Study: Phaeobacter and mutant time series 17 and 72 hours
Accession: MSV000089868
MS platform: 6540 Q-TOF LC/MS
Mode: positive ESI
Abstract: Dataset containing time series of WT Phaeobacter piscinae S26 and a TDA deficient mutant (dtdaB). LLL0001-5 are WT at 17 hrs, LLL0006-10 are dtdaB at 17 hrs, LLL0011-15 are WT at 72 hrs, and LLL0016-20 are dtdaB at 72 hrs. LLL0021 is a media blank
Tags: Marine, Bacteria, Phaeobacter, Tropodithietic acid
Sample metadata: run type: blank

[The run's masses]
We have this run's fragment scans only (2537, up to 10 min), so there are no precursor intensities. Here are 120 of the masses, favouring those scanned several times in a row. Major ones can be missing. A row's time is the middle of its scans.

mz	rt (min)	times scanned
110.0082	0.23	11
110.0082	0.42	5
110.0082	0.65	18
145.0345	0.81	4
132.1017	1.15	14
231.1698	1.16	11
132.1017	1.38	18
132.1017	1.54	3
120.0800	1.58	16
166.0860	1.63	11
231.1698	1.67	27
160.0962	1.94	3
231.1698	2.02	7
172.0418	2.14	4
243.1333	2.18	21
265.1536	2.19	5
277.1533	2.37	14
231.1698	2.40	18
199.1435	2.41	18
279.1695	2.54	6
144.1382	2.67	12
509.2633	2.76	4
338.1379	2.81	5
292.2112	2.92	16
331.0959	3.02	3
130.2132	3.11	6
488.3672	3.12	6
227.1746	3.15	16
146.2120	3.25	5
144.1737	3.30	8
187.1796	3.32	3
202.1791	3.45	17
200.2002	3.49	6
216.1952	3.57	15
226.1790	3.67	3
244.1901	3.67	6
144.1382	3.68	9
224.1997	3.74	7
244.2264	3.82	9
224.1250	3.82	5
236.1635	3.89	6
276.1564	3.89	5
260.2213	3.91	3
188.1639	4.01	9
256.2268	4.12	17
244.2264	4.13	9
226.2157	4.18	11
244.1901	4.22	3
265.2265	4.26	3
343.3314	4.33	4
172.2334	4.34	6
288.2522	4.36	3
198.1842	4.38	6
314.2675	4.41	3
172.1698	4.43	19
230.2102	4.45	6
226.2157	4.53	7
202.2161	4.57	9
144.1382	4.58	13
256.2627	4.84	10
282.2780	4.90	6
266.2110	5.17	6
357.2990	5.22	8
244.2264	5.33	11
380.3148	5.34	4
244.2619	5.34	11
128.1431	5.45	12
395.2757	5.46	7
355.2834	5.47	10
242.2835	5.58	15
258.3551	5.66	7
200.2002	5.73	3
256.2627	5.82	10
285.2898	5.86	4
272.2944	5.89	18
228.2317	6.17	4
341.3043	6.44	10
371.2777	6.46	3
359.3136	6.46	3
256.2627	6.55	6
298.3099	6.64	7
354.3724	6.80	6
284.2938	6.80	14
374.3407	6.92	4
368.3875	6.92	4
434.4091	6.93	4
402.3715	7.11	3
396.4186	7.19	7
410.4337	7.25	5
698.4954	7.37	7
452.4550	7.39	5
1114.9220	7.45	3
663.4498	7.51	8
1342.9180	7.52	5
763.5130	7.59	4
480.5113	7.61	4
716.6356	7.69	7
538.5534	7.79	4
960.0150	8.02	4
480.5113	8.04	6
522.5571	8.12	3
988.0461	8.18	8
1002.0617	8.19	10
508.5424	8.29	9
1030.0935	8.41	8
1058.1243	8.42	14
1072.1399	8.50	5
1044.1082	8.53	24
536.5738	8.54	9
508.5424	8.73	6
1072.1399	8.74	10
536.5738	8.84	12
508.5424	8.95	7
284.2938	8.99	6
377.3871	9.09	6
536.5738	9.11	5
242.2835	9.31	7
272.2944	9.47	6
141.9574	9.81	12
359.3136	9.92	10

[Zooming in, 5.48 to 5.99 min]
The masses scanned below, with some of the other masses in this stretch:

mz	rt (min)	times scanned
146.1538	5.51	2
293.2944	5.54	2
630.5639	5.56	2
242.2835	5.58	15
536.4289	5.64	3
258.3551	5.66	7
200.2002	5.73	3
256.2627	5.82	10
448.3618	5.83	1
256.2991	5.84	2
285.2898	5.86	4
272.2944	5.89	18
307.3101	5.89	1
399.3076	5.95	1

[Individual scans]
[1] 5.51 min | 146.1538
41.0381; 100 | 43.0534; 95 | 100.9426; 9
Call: Composition C8H20NO+; not identified further. (p = 1.00).
Annotated peaks:
- 43.0534 C3H7+ loss of C5H13NO
- 41.0381 C3H5+

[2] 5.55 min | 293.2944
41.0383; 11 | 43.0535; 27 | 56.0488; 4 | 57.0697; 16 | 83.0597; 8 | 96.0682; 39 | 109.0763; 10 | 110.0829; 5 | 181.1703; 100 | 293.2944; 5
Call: Composition C19H37N2+; not identified further. (p = 0.93).
Annotated peaks:
- 293.2944 C19H37N2+ precursor
- 181.1703 C11H21N2+ loss of C8H16
- 109.0763 C6H9N2+ loss of C13H28
- 83.0597 C4H7N2+
- 57.0697 C4H9+
- 56.0488 C3H6N+
- 43.0535 C3H7+
- 41.0383 C3H5+
Chance of each structure for C19H37N2 [M]+:
- 2-heptyl-1-methyl-3-octylimidazol-1-ium, CCCCCCCCn1cc[n+](C)c1CCCCCCC, p=0.39
- none of these, p=0.61

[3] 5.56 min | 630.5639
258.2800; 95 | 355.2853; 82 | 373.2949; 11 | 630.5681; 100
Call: Ion formula probably C37H76NO6+. (p = 0.51).
Annotated peaks:
- 630.5681 C37H76NO6+ precursor
- 373.2949 C21H41O5+
- 258.2800 C16H36NO+

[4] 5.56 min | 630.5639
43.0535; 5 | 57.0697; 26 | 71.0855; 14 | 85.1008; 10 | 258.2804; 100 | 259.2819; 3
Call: Ion formula probably C37H76NO6+. (p = 0.53).
Annotated peaks:
- 258.2804 C16H36NO+
- 85.1008 C6H13+
- 71.0855 C5H11+
- 57.0697 C4H9+
- 43.0535 C3H7+

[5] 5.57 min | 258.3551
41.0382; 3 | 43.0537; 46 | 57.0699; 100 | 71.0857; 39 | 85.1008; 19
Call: Small ions: 57.0699 C4H9+, 43.0537 C3H7+. Formula: undetermined. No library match.

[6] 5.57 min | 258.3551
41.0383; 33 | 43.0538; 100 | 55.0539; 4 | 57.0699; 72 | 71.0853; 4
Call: Small ions: 57.0699 C4H9+, 43.0538 C3H7+, 41.0383 C3H5+. Formula: undetermined. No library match.

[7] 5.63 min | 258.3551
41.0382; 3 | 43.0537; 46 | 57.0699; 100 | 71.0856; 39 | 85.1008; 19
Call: Small ions: 57.0699 C4H9+, 43.0537 C3H7+. Formula: undetermined. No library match.

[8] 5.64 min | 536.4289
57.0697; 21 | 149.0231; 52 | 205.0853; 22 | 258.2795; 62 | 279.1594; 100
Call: Ion formula probably C32H58NO5+. (p = 0.71).
Annotated peaks:
- 279.1594 C16H23O4+
- 258.2795 C16H36NO+
- 205.0853 C12H13O3+
- 149.0231 C8H5O3+
- 57.0697 C4H9+

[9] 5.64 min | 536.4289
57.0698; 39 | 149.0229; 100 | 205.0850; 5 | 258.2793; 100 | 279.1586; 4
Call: Ion formula probably C32H58NO5+. (p = 0.78). Likely class: Benzene and substituted derivatives.
Annotated peaks:
- 279.1586 C16H23O4+
- 258.2793 C16H36NO+
- 205.0850 C12H13O3+
- 149.0229 C8H5O3+
- 57.0698 C4H9+

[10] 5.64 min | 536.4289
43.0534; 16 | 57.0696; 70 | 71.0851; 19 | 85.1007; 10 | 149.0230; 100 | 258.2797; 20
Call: Ion formula probably C32H58NO5+. (p = 0.78). Likely class: Benzene and substituted derivatives.
Annotated peaks:
- 258.2797 C16H36NO+
- 149.0230 C8H5O3+
- 85.1007 C6H13+
- 71.0851 C5H11+
- 57.0696 C4H9+
- 43.0534 C3H7+

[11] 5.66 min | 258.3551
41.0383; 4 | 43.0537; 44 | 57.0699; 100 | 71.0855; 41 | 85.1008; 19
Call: Small ions: 57.0699 C4H9+, 43.0537 C3H7+. Formula: undetermined. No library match.

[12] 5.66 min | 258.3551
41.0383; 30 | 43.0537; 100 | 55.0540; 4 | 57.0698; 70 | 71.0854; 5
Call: Small ions: 57.0698 C4H9+, 43.0537 C3H7+, 41.0383 C3H5+. Formula: undetermined. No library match.

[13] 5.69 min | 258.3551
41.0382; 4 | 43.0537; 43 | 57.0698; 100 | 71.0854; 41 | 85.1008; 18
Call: Small ions: 57.0698 C4H9+, 43.0537 C3H7+. Formula: undetermined. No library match.

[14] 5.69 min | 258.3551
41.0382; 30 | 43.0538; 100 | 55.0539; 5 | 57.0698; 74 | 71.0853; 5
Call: Small ions: 57.0698 C4H9+, 43.0538 C3H7+, 41.0382 C3H5+. Formula: undetermined. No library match.

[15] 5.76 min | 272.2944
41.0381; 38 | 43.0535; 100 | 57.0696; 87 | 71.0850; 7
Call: Ion formula probably C17H38NO+. (p = 0.75).
Annotated peaks:
- 71.0850 C5H11+
- 57.0696 C4H9+
- 43.0535 C3H7+
- 41.0381 C3H5+

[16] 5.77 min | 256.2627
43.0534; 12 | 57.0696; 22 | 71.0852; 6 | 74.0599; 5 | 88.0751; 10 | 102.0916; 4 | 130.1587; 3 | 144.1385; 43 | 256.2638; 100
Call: [M+H]+ of C16H33NO; a weak lead is N-octyloctanamide, CCCCCCCCNC(=O)CCCCCCC or something close to it. (p = 0.50). Likely class: Fatty Acyls.
Annotated peaks:
- 256.2638 C16H34NO+ precursor
- 144.1385 C8H18NO+ loss of C8H16
- 130.1587 C8H20N+ loss of C8H14O
- 102.0916 C5H12NO+ loss of C11H22
- 88.0751 C4H10NO+ loss of C12H24
- 74.0599 C3H8NO+ loss of C13H26
- 71.0852 C5H11+ loss of C11H23NO
- 57.0696 C4H9+ loss of C12H25NO
- 43.0534 C3H7+
Chance of each structure for C16H33NO [M+H]+:
- N-octyloctanamide, CCCCCCCCNC(=O)CCCCCCC, p=0.35
- N-(6-methylheptyl)octanamide, CCCCCCCC(=O)NCCCCCC(C)C, p=0.06
- none of these, p=0.59

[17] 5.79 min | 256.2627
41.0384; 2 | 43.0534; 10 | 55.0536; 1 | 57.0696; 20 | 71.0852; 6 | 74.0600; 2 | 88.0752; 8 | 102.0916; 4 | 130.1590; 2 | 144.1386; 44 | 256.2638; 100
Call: [M+H]+ of C16H33NO; a weak lead is N-octyloctanamide, CCCCCCCCNC(=O)CCCCCCC or something close to it. (p = 0.50). Likely class: Fatty Acyls.
Annotated peaks:
- 256.2638 C16H34NO+ precursor
- 144.1386 C8H18NO+ loss of C8H16
- 130.1590 C8H20N+ loss of C8H14O
- 102.0916 C5H12NO+ loss of C11H22
- 88.0752 C4H10NO+ loss of C12H24
- 74.0600 C3H8NO+ loss of C13H26
- 71.0852 C5H11+ loss of C11H23NO
- 57.0696 C4H9+ loss of C12H25NO
- 43.0534 C3H7+
- 41.0384 C3H5+
Chance of each structure for C16H33NO [M+H]+:
- N-octyloctanamide, CCCCCCCCNC(=O)CCCCCCC, p=0.35
- N-(6-methylheptyl)octanamide, CCCCCCCC(=O)NCCCCCC(C)C, p=0.06
- none of these, p=0.59

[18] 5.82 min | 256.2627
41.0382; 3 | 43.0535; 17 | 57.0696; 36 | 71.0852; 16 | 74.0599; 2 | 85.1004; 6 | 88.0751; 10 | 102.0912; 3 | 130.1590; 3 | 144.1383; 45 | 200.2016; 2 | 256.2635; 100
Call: [M+H]+ of C16H33NO; a weak lead is N-octyloctanamide, CCCCCCCCNC(=O)CCCCCCC or something close to it. (p = 0.50). Likely class: Fatty Acyls.
Annotated peaks:
- 256.2635 C16H34NO+ precursor
- 200.2016 C12H26NO+ loss of C4H8
- 144.1383 C8H18NO+ loss of C8H16
- 130.1590 C8H20N+ loss of C8H14O
- 102.0912 C5H12NO+ loss of C11H22
- 88.0751 C4H10NO+ loss of C12H24
- 85.1004 C6H13+ loss of C10H21NO
- 74.0599 C3H8NO+ loss of C13H26
- 71.0852 C5H11+ loss of C11H23NO
- 57.0696 C4H9+ loss of C12H25NO
- 43.0535 C3H7+
- 41.0382 C3H5+
Chance of each structure for C16H33NO [M+H]+:
- N-octyloctanamide, CCCCCCCCNC(=O)CCCCCCC, p=0.35
- N-(6-methylheptyl)octanamide, CCCCCCCC(=O)NCCCCCC(C)C, p=0.06
- none of these, p=0.59

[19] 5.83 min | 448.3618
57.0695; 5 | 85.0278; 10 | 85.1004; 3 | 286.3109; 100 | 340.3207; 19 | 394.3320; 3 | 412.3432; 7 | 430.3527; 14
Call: Likely formula C24H49NO6 ([M+H]+, ion C24H50NO6+). (p = 0.97).
Annotated peaks:
- 430.3527 C24H48NO5+ loss of H2O
- 412.3432 C24H46NO4+ loss of 2 H2O
- 340.3207 C21H42NO2+ loss of C3H8O4
- 286.3109 C18H40NO+ loss of C6H10O5
- 85.0278 C4H5O2+
- 57.0695 C4H9+
Chance of each structure for C24H49NO6 [M+H]+:
- CCCCCCCCCCCCCCCCCCN(O)C1OC(CO)C(O)C(O)C1O (in silico), p=0.08
- CCCCCCCCCCCCCCCCN(CCO)C1OC(CO)C(O)C(O)C1O (in silico), p=0.07
- 2-(hydroxymethyl)-6-(octadecoxyamino)oxane-3,4,5-triol, CCCCCCCCCCCCCCCCCCONC1OC(CO)C(O)C(O)C1O, p=0.05
- none of these, p=0.80

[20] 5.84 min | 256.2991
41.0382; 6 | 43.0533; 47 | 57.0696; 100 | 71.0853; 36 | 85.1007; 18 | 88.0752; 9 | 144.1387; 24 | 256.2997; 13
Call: Composition C17H38N+; not identified further. (p = 1.00). Likely class: Organonitrogen compounds.
Annotated peaks:
- 256.2997 C17H38N+ precursor
- 85.1007 C6H13+ loss of C11H25N
- 71.0853 C5H11+ loss of C12H27N
- 57.0696 C4H9+ loss of C13H29N
- 43.0533 C3H7+
- 41.0382 C3H5+

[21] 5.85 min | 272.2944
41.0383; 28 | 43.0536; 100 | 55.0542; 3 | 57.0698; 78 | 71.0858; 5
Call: Ion formula probably C17H38NO+. (p = 0.75).
Annotated peaks:
- 71.0858 C5H11+
- 57.0698 C4H9+
- 43.0536 C3H7+
- 41.0383 C3H5+

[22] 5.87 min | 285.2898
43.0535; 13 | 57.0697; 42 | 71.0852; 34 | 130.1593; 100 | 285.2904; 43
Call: Likely formula C17H36N2O ([M+H]+, ion C17H37N2O+). (p = 0.99). Likely class: Organic carbonic acids and derivatives.
Annotated peaks:
- 285.2904 C17H37N2O+ precursor
- 130.1593 C8H20N+ loss of C9H17NO
- 71.0852 C5H11+
- 57.0697 C4H9+
- 43.0535 C3H7+
Chance of each structure for C17H36N2O [M+H]+:
- 1,3-dioctylurea, CCCCCCCCNC(=O)NCCCCCCCC, p=0.17
- none of these, p=0.83

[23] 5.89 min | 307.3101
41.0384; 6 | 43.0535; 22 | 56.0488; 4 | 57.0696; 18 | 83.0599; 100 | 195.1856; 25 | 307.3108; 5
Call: Likely formula C20H39N2 ([M]+, ion C20H39N2+). (p = 0.94).
Annotated peaks:
- 307.3108 C20H39N2+ precursor
- 195.1856 C12H23N2+ loss of C8H16
- 83.0599 C4H7N2+
- 57.0696 C4H9+
- 43.0535 C3H7+
- 41.0384 C3H5+
Chance of each structure for C20H39N2 [M]+:
- 2-methyl-1,3-dioctylimidazol-1-ium, CCCCCCCCn1cc[n+](CCCCCCCC)c1C, p=0.18
- none of these, p=0.82

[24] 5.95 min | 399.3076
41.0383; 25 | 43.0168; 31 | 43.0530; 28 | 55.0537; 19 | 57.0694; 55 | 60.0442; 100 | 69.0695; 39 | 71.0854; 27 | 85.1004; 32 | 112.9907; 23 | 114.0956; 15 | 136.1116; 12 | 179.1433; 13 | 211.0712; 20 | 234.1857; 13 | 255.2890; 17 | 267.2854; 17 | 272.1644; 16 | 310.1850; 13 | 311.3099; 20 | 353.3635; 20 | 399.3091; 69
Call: Small ions: 136.1116 C9H14N+, 85.1004 C6H13+, 71.0854 C5H11+, 69.0695 C5H9+, 60.0442 C2H6NO+, 57.0694 C4H9+, 55.0537 C4H7+, 43.0530 C3H7+, 43.0168 C2H3O+, 41.0383 C3H5+. Formula: undetermined. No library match.

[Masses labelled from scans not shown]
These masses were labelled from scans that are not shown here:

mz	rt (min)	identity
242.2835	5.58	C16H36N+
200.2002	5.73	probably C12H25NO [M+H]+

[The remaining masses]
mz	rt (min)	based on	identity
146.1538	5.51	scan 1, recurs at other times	C8H20NO+ (perhaps background, or a peak's tail)
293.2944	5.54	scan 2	C19H37N2+
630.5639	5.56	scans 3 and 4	tentatively C37H76NO6+
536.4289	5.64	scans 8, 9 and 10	tentatively C32H58NO5+
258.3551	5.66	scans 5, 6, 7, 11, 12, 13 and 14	unassigned
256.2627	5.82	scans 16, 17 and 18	tentatively N-octyloctanamide or an isomer, C16H33NO [M+H]+, usually a lab contaminant
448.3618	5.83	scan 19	probably C24H49NO6 [M+H]+
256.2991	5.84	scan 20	C17H38N+
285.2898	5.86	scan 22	probably C17H36N2O [M+H]+
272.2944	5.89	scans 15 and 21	tentatively C17H38NO+
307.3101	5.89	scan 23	probably C20H39N2 [M]+
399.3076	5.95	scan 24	unassigned